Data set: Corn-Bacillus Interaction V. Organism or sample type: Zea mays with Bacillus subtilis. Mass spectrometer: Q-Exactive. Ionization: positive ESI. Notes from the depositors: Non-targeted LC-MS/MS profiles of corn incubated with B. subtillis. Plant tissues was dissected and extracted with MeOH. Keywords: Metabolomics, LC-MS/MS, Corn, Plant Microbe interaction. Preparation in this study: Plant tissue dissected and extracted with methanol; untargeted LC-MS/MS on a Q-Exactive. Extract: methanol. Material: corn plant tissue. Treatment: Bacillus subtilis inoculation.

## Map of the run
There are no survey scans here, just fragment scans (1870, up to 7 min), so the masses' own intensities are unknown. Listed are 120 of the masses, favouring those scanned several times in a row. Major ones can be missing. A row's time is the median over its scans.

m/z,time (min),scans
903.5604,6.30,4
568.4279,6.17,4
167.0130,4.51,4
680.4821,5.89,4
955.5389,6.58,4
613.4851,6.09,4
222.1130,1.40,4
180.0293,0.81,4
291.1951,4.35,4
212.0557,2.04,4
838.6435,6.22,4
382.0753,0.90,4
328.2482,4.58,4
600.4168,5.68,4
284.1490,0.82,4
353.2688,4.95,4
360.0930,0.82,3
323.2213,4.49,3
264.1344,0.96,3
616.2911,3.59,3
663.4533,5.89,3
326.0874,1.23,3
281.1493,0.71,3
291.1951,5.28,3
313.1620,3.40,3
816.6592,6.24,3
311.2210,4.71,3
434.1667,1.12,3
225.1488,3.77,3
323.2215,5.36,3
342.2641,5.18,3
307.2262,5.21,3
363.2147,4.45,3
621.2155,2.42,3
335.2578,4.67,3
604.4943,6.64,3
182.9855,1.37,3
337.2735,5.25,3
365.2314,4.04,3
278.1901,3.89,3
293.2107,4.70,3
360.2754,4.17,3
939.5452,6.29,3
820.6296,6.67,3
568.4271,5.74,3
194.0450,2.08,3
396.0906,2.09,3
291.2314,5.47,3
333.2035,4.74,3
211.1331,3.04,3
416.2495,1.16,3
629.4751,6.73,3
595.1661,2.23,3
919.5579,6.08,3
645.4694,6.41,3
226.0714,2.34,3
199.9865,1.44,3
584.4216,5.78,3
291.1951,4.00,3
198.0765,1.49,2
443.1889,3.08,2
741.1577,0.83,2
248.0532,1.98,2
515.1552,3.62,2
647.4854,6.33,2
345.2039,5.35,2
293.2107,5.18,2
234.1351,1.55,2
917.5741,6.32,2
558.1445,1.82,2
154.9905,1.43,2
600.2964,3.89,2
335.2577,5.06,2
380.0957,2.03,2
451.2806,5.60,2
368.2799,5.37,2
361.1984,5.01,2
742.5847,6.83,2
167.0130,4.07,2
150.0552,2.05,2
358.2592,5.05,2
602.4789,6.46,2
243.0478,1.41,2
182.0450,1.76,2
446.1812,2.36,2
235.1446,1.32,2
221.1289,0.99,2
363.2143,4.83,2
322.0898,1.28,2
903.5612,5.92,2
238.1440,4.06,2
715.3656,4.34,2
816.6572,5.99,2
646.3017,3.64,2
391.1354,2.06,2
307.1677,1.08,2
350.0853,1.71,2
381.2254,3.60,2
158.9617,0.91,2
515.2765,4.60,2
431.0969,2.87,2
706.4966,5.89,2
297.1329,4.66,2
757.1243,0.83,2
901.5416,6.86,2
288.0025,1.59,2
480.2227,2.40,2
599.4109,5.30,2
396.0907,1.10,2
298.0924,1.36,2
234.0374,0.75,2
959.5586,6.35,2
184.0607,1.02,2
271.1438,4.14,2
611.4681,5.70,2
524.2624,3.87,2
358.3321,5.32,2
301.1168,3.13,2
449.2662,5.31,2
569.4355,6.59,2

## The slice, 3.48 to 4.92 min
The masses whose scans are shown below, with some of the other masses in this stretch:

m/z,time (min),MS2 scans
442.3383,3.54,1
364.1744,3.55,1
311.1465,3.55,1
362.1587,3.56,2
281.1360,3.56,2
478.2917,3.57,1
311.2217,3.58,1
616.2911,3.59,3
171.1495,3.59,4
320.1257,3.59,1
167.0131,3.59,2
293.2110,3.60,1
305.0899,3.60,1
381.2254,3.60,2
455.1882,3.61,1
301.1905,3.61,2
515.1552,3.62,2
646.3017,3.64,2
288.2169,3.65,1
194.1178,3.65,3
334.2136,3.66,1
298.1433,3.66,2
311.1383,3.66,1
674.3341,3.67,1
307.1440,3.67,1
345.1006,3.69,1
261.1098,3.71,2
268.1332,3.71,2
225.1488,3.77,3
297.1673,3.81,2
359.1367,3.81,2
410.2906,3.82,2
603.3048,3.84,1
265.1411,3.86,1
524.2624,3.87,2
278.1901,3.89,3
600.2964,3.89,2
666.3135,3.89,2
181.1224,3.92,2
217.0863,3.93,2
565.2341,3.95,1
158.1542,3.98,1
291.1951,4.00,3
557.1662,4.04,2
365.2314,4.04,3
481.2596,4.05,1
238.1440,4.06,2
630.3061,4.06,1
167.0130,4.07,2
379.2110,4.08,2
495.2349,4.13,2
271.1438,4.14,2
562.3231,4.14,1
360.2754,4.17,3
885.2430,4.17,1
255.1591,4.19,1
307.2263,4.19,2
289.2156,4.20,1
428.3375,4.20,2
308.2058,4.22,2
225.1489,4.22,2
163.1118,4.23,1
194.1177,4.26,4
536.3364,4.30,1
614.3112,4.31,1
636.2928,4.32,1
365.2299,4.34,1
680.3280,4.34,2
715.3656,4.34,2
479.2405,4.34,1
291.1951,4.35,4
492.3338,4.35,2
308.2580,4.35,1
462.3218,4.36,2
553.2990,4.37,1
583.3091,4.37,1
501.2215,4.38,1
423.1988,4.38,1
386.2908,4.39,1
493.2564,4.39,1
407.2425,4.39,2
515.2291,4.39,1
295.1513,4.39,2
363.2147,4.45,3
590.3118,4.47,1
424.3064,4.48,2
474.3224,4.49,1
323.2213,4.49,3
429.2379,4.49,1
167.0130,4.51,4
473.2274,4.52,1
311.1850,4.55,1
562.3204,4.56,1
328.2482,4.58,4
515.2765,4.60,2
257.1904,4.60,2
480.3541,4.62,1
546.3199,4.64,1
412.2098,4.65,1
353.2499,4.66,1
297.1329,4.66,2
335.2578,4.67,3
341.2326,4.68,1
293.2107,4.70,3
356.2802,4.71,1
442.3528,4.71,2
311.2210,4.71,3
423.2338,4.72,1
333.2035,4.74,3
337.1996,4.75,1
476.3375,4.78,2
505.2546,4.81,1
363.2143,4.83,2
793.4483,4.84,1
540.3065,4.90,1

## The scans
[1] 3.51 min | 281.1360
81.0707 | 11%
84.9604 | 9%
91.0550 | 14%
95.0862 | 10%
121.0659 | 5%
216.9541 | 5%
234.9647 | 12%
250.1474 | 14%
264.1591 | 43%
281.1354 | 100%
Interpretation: Composition C13H22NaO5+; not identified further. This scan alone may not settle the call.

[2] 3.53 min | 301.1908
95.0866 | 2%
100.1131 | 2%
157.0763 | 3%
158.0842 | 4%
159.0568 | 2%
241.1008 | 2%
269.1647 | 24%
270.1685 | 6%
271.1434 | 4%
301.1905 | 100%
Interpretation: Best ion formula, uncertain: C18H25N2O2+. Confidence 0.57.
Assigned peaks:
- 95.0866 C7H11+
- 100.1131 C6H14N+
- 157.0763 C10H9N2+
- 158.0842 C10H10N2+•
- 269.1647 C17H21N2O+
- 271.1434 C16H19N2O2+
- 301.1905 C18H25N2O2+ (precursor)

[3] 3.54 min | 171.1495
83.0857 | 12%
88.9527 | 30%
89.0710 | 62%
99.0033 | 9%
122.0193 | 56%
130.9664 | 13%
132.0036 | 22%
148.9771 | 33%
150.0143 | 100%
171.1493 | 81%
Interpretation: Best ion formula, uncertain: C9H19N2O+. This spectrum alone may not be enough to confirm it. Some main peaks are unassigned, so the spectrum may be mixed.

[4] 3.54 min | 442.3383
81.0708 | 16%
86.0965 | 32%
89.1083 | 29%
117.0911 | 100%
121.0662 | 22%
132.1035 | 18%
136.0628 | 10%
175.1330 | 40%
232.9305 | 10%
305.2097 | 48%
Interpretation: Best ion formula, uncertain: C21H48NO8+. Confidence 0.65.
Assigned peaks:
- 81.0708 C6H9+
- 117.0911 C6H13O2+
- 175.1330 C9H19O3+

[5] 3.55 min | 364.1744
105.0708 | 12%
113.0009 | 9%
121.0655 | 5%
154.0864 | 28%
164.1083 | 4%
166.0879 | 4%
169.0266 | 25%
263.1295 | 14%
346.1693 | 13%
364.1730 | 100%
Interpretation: Low-mass fragments fit 121.0655 C8H9O+, 105.0708 C8H9+.

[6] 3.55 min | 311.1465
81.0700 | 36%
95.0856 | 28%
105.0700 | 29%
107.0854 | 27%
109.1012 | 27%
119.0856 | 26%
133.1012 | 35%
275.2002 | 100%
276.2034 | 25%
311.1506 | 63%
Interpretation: Low-mass fragments fit 133.1012 C10H13+, 119.0856 C9H11+, 109.1012 C8H13+, 107.0854 C8H11+, 105.0700 C8H9+, 95.0856 C7H11+, 81.0700 C6H9+.

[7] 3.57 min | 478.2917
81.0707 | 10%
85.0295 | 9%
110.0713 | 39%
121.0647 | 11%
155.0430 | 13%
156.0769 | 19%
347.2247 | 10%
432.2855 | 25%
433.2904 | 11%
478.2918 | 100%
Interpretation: Precursor loses CH2O2 to 432.2855. Low-mass fragments fit 85.0295 C4H5O2+, 81.0707 C6H9+.

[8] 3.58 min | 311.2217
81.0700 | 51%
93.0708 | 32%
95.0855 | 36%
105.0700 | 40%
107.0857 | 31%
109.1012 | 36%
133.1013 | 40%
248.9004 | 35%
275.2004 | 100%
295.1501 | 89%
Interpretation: Composition C18H31O4+; not identified further.

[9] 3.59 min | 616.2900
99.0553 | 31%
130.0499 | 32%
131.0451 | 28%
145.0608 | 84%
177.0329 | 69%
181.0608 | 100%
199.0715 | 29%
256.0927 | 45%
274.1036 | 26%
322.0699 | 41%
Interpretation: Low-mass fragments fit 130.0499 C5H8NO3+, 99.0553 C4H7N2O+.

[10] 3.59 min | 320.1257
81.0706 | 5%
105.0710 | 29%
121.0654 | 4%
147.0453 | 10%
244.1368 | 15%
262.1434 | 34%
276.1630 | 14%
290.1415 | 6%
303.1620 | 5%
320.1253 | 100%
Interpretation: Composition C18H19NNaO3+; not identified further. This ion alone may not settle the call.

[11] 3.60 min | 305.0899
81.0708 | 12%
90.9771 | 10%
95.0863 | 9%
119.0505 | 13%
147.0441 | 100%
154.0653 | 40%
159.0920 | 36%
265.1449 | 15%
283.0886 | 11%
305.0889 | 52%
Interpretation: Tentatively bendazac, O=C(O)COc1nn(Cc2ccccc2)c2ccccc12 (C16H14N2O3, [M+Na]+). This scan alone may not settle the call. Confidence 0.54.
Assigned peaks:
- 81.0708 C6H9+
- 147.0441 C9H7O2+
- 154.0653 C11H8N+
- 159.0920 C10H11N2+
- 305.0889 C16H14N2NaO3+ (precursor)
Structure candidates for C16H14N2O3 [M+Na]+, most likely first:
- bendazac, O=C(O)COc1nn(Cc2ccccc2)c2ccccc12 0.54
- not listed 0.46

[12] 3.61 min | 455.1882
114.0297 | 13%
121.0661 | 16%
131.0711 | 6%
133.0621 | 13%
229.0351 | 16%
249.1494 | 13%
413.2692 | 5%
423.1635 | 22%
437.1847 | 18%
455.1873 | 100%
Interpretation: Precursor loses CH4O to 423.1635. Low-mass fragments fit 131.0711 C6H11O3+.

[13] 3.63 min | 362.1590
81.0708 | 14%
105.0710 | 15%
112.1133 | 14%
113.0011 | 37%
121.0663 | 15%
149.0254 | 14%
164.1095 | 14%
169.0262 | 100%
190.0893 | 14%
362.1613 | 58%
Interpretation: Low-mass fragments fit 81.0708 C6H9+.

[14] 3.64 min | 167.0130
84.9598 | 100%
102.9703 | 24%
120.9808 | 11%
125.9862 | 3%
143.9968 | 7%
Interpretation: Reads as inorganic or metal-containing ion. Confidence 0.80.

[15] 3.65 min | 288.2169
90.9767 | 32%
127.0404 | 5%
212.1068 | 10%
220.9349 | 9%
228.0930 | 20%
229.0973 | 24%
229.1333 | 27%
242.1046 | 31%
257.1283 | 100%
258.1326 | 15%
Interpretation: Best ion formula, uncertain: C15H30NO4+. This spectrum alone may not be enough to confirm it. Some main peaks are unassigned, so the spectrum may be mixed.

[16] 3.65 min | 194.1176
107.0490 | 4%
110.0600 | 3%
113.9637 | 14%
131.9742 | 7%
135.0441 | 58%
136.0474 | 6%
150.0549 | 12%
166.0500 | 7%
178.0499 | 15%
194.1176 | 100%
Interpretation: Likely formula C11H15NO2 ([M+H]+, ion C11H16NO2+). Confidence 0.74.
Assigned peaks:
- 107.0490 C7H7O+
- 110.0600 C6H8NO+
- 135.0441 C8H7O2+
- 150.0549 C8H8NO2+
- 194.1176 C11H16NO2+ (precursor)

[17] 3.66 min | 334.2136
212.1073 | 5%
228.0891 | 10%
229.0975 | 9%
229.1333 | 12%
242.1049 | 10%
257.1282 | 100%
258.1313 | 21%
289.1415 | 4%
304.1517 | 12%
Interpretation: Best ion formula, uncertain: C18H28N3O3+. Confidence 0.80.
Assigned peaks:
- 229.1333 C14H17N2O+
- 257.1282 C15H17N2O2+

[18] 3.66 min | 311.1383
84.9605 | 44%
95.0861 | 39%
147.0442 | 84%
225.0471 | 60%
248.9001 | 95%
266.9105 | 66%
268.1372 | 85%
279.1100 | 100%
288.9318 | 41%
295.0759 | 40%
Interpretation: Best ion formula, uncertain: C16H20N2NaO3+. This ion alone may not settle the call.

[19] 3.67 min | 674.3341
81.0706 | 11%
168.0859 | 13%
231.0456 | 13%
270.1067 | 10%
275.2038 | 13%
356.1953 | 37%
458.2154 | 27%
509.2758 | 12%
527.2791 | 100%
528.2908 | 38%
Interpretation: Low-mass fragments fit 81.0706 C6H9+.

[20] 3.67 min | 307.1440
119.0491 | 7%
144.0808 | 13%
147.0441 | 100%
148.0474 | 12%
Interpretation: Tentatively O=C(C=Cc1ccc(O)cc1)NCCc1c[nH]c2ccccc12 (C19H18N2O2, [M+H]+). Confidence 0.57.
Assigned peaks:
- 119.0491 C8H7O+
- 144.0808 C10H10N+
- 147.0441 C9H7O2+
Structure candidates for C19H18N2O2 [M+H]+, most likely first:
- O=C(C=Cc1ccc(O)cc1)NCCc1c[nH]c2ccccc12 0.57
- O=C(C=Cc1ccc(O)cc1)NCCc1cc2ccccc2[nH]1 0.03
- not listed 0.40

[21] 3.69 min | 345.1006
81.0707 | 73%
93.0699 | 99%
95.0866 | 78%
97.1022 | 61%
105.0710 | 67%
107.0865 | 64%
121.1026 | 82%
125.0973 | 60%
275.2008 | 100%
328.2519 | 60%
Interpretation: Comes out with scan 20, and the two masses fit one molecule, C19H18N2O2, as [M+H]+ there and [M+K]+ here. From this scan alone: Low-mass fragments fit 107.0865 C8H11+, 105.0710 C8H9+, 97.1022 C7H13+, 95.0866 C7H11+, 93.0699 C7H9+, 81.0707 C6H9+.

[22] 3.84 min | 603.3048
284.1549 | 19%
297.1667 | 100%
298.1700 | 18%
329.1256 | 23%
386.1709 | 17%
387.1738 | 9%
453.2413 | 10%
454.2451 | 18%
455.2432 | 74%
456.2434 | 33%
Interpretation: No annotation.

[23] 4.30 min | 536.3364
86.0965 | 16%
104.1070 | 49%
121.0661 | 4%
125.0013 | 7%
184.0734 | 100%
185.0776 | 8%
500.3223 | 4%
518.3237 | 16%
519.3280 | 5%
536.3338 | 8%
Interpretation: Tentatively the lipid LPC 18:2;O (C26H50NO8P, [M+H]+). Confidence 0.94.
Assigned peaks:
- 86.0965 C5H12N+
- 104.1070 C5H14NO+
- 184.0734 C5H15NO4P+
- 518.3237 C26H49NO7P+
- 536.3338 C26H51NO8P+ (precursor)

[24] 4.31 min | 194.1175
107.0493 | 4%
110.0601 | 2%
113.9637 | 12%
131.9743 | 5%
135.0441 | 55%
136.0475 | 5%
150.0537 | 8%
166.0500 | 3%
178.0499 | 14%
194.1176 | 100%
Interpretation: Best ion formula, uncertain: C11H16NO2+. Confidence 0.79.
Assigned peaks:
- 107.0493 C7H7O+
- 135.0441 C8H7O2+
- 194.1176 C11H16NO2+ (precursor)

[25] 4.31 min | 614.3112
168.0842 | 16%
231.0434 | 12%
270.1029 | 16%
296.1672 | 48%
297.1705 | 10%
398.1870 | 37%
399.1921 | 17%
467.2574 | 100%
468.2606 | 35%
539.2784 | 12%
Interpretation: Likely formula C29H47N3O9S ([M+H]+, ion C29H48N3O9S+). This ion alone may not settle the call. Confidence 0.81.
Assigned peaks:
- 168.0842 C9H14NS+
- 270.1029 C18H12N3+
- 296.1672 C16H26NO2S+
- 539.2784 C27H43N2O7S+

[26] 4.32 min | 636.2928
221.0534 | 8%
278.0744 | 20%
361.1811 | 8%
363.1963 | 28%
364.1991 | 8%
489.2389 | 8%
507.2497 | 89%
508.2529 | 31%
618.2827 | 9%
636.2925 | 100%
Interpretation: Elutes with scan 25, and the two masses fit one molecule, C29H47N3O9S, as [M+H]+ there and [M+Na]+ here. That would make the ion C29H47N3NaO9S+.
Assigned peaks:
- 221.0534 C8H10N2NaO4+
- 507.2497 C24H40N2NaO6S+
- 618.2827 C29H45N3NaO8S+
- 636.2925 C29H47N3NaO9S+ (precursor)

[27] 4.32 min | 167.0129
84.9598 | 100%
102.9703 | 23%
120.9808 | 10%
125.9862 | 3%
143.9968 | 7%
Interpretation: Reads as inorganic or metal-containing ion. Confidence 0.80.

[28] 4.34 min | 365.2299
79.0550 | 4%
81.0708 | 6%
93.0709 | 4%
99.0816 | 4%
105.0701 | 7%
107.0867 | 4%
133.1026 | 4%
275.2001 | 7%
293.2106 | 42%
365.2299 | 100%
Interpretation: Best ion formula, uncertain: C21H33O5+. This spectrum alone may not be enough to confirm it. Confidence 0.61.
Assigned peaks:
- 79.0550 C6H7+
- 81.0708 C6H9+
- 93.0709 C7H9+
- 105.0701 C8H9+
- 107.0867 C8H11+
- 275.2001 C18H27O2+
- 293.2106 C18H29O3+
- 365.2299 C21H33O5+ (precursor)

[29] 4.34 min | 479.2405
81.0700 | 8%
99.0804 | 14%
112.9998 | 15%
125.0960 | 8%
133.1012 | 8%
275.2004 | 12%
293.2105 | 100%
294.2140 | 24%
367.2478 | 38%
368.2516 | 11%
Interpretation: Low-mass fragments fit 133.1012 C10H13+, 81.0700 C6H9+.

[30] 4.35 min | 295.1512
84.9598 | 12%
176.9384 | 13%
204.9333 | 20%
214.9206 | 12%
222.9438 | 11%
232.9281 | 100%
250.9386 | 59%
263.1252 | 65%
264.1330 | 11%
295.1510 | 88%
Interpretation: Likely formula C14H24O5 ([M+Na]+, ion C14H24NaO5+). Some main peaks are unassigned, so the spectrum may be mixed.

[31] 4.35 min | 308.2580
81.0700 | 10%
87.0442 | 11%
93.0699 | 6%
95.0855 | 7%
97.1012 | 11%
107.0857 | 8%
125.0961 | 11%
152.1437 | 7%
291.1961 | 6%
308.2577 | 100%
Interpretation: Best ion formula, uncertain: C19H34NO2+. Confidence 0.88.
Assigned peaks:
- 81.0700 C6H9+
- 87.0442 C4H7O2+
- 93.0699 C7H9+
- 95.0855 C7H11+
- 97.1012 C7H13+
- 107.0857 C8H11+
- 125.0961 C8H13O+
- 152.1437 C10H18N+
- 308.2577 C19H34NO2+ (precursor)

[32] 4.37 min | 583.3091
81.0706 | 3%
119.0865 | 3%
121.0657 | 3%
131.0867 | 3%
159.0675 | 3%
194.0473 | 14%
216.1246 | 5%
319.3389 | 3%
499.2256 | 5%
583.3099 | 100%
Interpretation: Composition C28H48NaO11+; not identified further. This ion alone may not settle the call.

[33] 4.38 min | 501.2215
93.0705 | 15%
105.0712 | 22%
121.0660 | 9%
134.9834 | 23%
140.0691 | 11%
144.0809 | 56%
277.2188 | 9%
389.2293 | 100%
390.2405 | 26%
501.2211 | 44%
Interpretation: Low-mass fragments fit 144.0809 C10H10N+, 93.0705 C7H9+.

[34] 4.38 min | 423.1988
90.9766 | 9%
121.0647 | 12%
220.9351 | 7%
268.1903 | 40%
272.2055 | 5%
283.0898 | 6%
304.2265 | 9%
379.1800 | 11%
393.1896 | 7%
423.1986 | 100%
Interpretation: Precursor loses CH2O to 393.1896.

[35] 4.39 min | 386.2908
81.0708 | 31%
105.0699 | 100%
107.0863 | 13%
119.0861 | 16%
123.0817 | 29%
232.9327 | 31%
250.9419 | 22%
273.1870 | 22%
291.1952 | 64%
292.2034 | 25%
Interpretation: Formula candidates: C21H40NO5+, score 0.39. Low-mass fragments fit 119.0861 C9H11+, 107.0863 C8H11+, 105.0699 C8H9+, 81.0708 C6H9+.

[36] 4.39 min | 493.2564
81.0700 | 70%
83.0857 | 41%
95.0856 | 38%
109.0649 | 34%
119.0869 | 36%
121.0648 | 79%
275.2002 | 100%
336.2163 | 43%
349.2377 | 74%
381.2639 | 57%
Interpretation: Low-mass fragments fit 95.0856 C7H11+, 83.0857 C6H11+, 81.0700 C6H9+.

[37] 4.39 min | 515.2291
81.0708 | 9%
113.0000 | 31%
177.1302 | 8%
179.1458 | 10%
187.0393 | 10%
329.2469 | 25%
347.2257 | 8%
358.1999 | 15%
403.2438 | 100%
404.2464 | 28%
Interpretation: Low-mass fragments fit 81.0708 C6H9+.

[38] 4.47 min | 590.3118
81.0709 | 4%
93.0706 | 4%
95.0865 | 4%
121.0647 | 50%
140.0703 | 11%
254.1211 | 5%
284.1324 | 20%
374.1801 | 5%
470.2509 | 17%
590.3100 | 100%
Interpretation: Low-mass fragments fit 95.0865 C7H11+, 93.0706 C7H9+, 81.0709 C6H9+.

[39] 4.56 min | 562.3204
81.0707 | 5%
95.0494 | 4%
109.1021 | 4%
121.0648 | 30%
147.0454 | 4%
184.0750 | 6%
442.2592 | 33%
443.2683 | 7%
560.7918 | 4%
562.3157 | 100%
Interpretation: Low-mass fragments fit 109.1021 C8H13+, 81.0707 C6H9+.

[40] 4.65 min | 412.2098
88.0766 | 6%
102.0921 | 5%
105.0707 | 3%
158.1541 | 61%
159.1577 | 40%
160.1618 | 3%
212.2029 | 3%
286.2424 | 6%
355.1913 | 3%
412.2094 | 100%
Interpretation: Low-mass fragments fit 105.0707 C8H9+, 102.0921 C5H12NO+, 88.0766 C4H10NO+.

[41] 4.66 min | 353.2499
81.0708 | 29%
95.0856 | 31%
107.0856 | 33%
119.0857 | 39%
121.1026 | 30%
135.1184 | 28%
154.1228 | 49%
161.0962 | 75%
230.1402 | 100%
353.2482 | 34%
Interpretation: Low-mass fragments fit 119.0857 C9H11+, 107.0856 C8H11+, 95.0856 C7H11+, 81.0708 C6H9+.

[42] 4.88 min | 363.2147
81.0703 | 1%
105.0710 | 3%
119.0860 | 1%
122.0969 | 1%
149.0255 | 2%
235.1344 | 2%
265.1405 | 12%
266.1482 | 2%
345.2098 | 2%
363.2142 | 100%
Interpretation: Best ion formula, uncertain: C19H32NaO5+. This scan alone may not settle the call. Confidence 0.78.
Assigned peaks:
- 81.0703 C6H9+
- 105.0710 C8H9+
- 119.0860 C9H11+
- 235.1344 C14H19O3+
- 265.1405 C13H22NaO4+
- 363.2142 C19H32NaO5+ (precursor)

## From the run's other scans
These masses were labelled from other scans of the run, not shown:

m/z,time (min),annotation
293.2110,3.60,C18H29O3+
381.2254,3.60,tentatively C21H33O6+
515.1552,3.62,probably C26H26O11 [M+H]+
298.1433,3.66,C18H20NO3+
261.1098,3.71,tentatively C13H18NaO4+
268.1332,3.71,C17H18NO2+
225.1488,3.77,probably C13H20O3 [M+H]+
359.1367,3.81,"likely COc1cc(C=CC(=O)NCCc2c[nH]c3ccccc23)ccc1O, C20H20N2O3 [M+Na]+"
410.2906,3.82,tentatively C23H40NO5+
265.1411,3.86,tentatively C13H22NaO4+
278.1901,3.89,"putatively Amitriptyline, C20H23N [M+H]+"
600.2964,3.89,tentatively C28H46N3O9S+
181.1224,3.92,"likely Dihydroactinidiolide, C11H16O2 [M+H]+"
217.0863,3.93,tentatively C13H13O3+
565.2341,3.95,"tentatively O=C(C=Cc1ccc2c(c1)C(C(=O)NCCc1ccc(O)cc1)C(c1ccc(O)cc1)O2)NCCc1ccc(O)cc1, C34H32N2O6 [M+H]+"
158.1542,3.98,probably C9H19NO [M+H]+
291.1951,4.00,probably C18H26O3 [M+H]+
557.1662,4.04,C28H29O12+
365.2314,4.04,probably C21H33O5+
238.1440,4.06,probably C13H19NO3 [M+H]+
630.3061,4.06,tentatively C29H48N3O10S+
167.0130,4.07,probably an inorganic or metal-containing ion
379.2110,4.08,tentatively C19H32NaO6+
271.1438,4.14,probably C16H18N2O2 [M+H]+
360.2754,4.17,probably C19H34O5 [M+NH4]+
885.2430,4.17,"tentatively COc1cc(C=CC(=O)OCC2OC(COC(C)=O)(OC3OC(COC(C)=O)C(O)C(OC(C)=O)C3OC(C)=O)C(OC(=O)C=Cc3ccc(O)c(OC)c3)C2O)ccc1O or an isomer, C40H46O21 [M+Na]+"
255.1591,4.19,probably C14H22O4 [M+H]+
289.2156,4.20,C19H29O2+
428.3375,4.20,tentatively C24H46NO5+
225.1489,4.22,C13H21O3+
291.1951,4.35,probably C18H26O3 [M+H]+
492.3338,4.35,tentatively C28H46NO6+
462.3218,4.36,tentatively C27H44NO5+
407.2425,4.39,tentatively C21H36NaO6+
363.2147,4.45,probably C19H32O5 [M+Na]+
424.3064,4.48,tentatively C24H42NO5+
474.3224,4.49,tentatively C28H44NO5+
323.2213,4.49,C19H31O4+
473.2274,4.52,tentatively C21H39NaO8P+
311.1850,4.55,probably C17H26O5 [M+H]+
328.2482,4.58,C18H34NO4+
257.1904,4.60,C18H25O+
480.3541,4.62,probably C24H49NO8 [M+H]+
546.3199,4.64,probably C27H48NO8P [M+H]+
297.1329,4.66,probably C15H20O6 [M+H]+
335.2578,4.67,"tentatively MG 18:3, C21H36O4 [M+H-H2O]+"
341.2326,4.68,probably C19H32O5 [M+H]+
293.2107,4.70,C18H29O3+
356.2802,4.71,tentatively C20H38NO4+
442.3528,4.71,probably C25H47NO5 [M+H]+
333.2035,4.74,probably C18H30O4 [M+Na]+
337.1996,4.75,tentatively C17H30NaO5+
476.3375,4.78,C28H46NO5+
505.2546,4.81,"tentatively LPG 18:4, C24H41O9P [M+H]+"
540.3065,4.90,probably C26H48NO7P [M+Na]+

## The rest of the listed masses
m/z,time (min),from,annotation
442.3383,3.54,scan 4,tentatively C21H48NO8+
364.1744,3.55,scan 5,no label
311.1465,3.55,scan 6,no label
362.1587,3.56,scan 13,no label
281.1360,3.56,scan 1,probably C13H22NaO5+
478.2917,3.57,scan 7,no label
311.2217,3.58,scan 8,probably C18H31O4+
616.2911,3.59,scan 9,no label
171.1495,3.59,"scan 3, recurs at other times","tentatively C9H19N2O+ (the spectrum may be mixed) (perhaps background, or a peak's tail)"
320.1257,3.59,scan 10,probably C18H19NNaO3+
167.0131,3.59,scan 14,probably an inorganic or metal-containing ion
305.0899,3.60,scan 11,"tentatively bendazac, C16H14N2O3 [M+Na]+"
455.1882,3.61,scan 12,no label
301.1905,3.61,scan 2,tentatively C18H25N2O2+
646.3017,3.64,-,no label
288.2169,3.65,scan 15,tentatively C15H30NO4+ (the spectrum may be mixed)
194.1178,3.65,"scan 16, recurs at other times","probably C11H15NO2 [M+H]+ (perhaps background, or a peak's tail)"
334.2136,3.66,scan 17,tentatively C18H28N3O3+
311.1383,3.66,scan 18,tentatively C16H20N2NaO3+
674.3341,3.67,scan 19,no label
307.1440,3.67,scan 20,"tentatively O=C(C=Cc1ccc(O)cc1)NCCc1c[nH]c2ccccc12, C19H18N2O2 [M+H]+"
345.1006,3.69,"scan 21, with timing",probably [M+K]+ of the molecule that gives 307.1440 (tentatively O=C(C=Cc1ccc(O)cc1)NCCc1c[nH]c2ccccc12)
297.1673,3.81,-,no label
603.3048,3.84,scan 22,no label
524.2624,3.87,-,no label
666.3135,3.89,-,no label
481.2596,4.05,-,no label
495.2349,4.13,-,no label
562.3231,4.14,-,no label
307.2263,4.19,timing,probably [M+H-2H2O]+ of the molecule that gives 360.2754 (C19H34O5)
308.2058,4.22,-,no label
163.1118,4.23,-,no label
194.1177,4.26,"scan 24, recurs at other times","tentatively C11H16NO2+ (perhaps background, or a peak's tail)"
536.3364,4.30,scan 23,"tentatively LPC 18:2;O, C26H50NO8P [M+H]+"
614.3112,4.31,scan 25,probably C29H47N3O9S [M+H]+
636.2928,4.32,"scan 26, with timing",probably [M+Na]+ of the molecule that gives 614.3112 (C29H47N3O9S)
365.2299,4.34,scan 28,tentatively C21H33O5+
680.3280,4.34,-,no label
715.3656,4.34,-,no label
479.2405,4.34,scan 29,no label
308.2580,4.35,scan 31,tentatively C19H34NO2+
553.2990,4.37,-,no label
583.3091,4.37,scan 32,probably C28H48NaO11+
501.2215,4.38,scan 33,no label
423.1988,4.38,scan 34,no label
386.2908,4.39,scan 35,no label
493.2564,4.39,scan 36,no label
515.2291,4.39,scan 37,no label
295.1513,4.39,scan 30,probably C14H24O5 [M+Na]+ (the spectrum may be mixed)
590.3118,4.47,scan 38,no label
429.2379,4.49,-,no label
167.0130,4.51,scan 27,probably an inorganic or metal-containing ion
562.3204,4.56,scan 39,no label
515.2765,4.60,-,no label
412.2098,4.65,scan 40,no label
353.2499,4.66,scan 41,no label
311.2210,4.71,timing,probably [M+H]+ of the molecule that gives 333.2035 (C18H30O4)
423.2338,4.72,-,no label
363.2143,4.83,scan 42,tentatively C19H32NaO5+
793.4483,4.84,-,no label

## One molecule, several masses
- At 3.67 min, 2 masses probably come from one molecule, tentatively O=C(C=Cc1ccc(O)cc1)NCCc1c[nH]c2ccccc12 (C19H18N2O2): 307.1440 [M+H]+ and 345.1006 [M+K]+.
- At 4.17 min, 2 masses probably come from one molecule, C19H34O5: 360.2754 [M+NH4]+ and 307.2263 [M+H-2H2O]+.
- At 4.31 min, 2 masses probably come from one molecule, C29H47N3O9S: 614.3112 [M+H]+ and 636.2928 [M+Na]+.
- At 4.74 min, 2 masses probably come from one molecule, C18H30O4: 333.2035 [M+Na]+ and 311.2210 [M+H]+.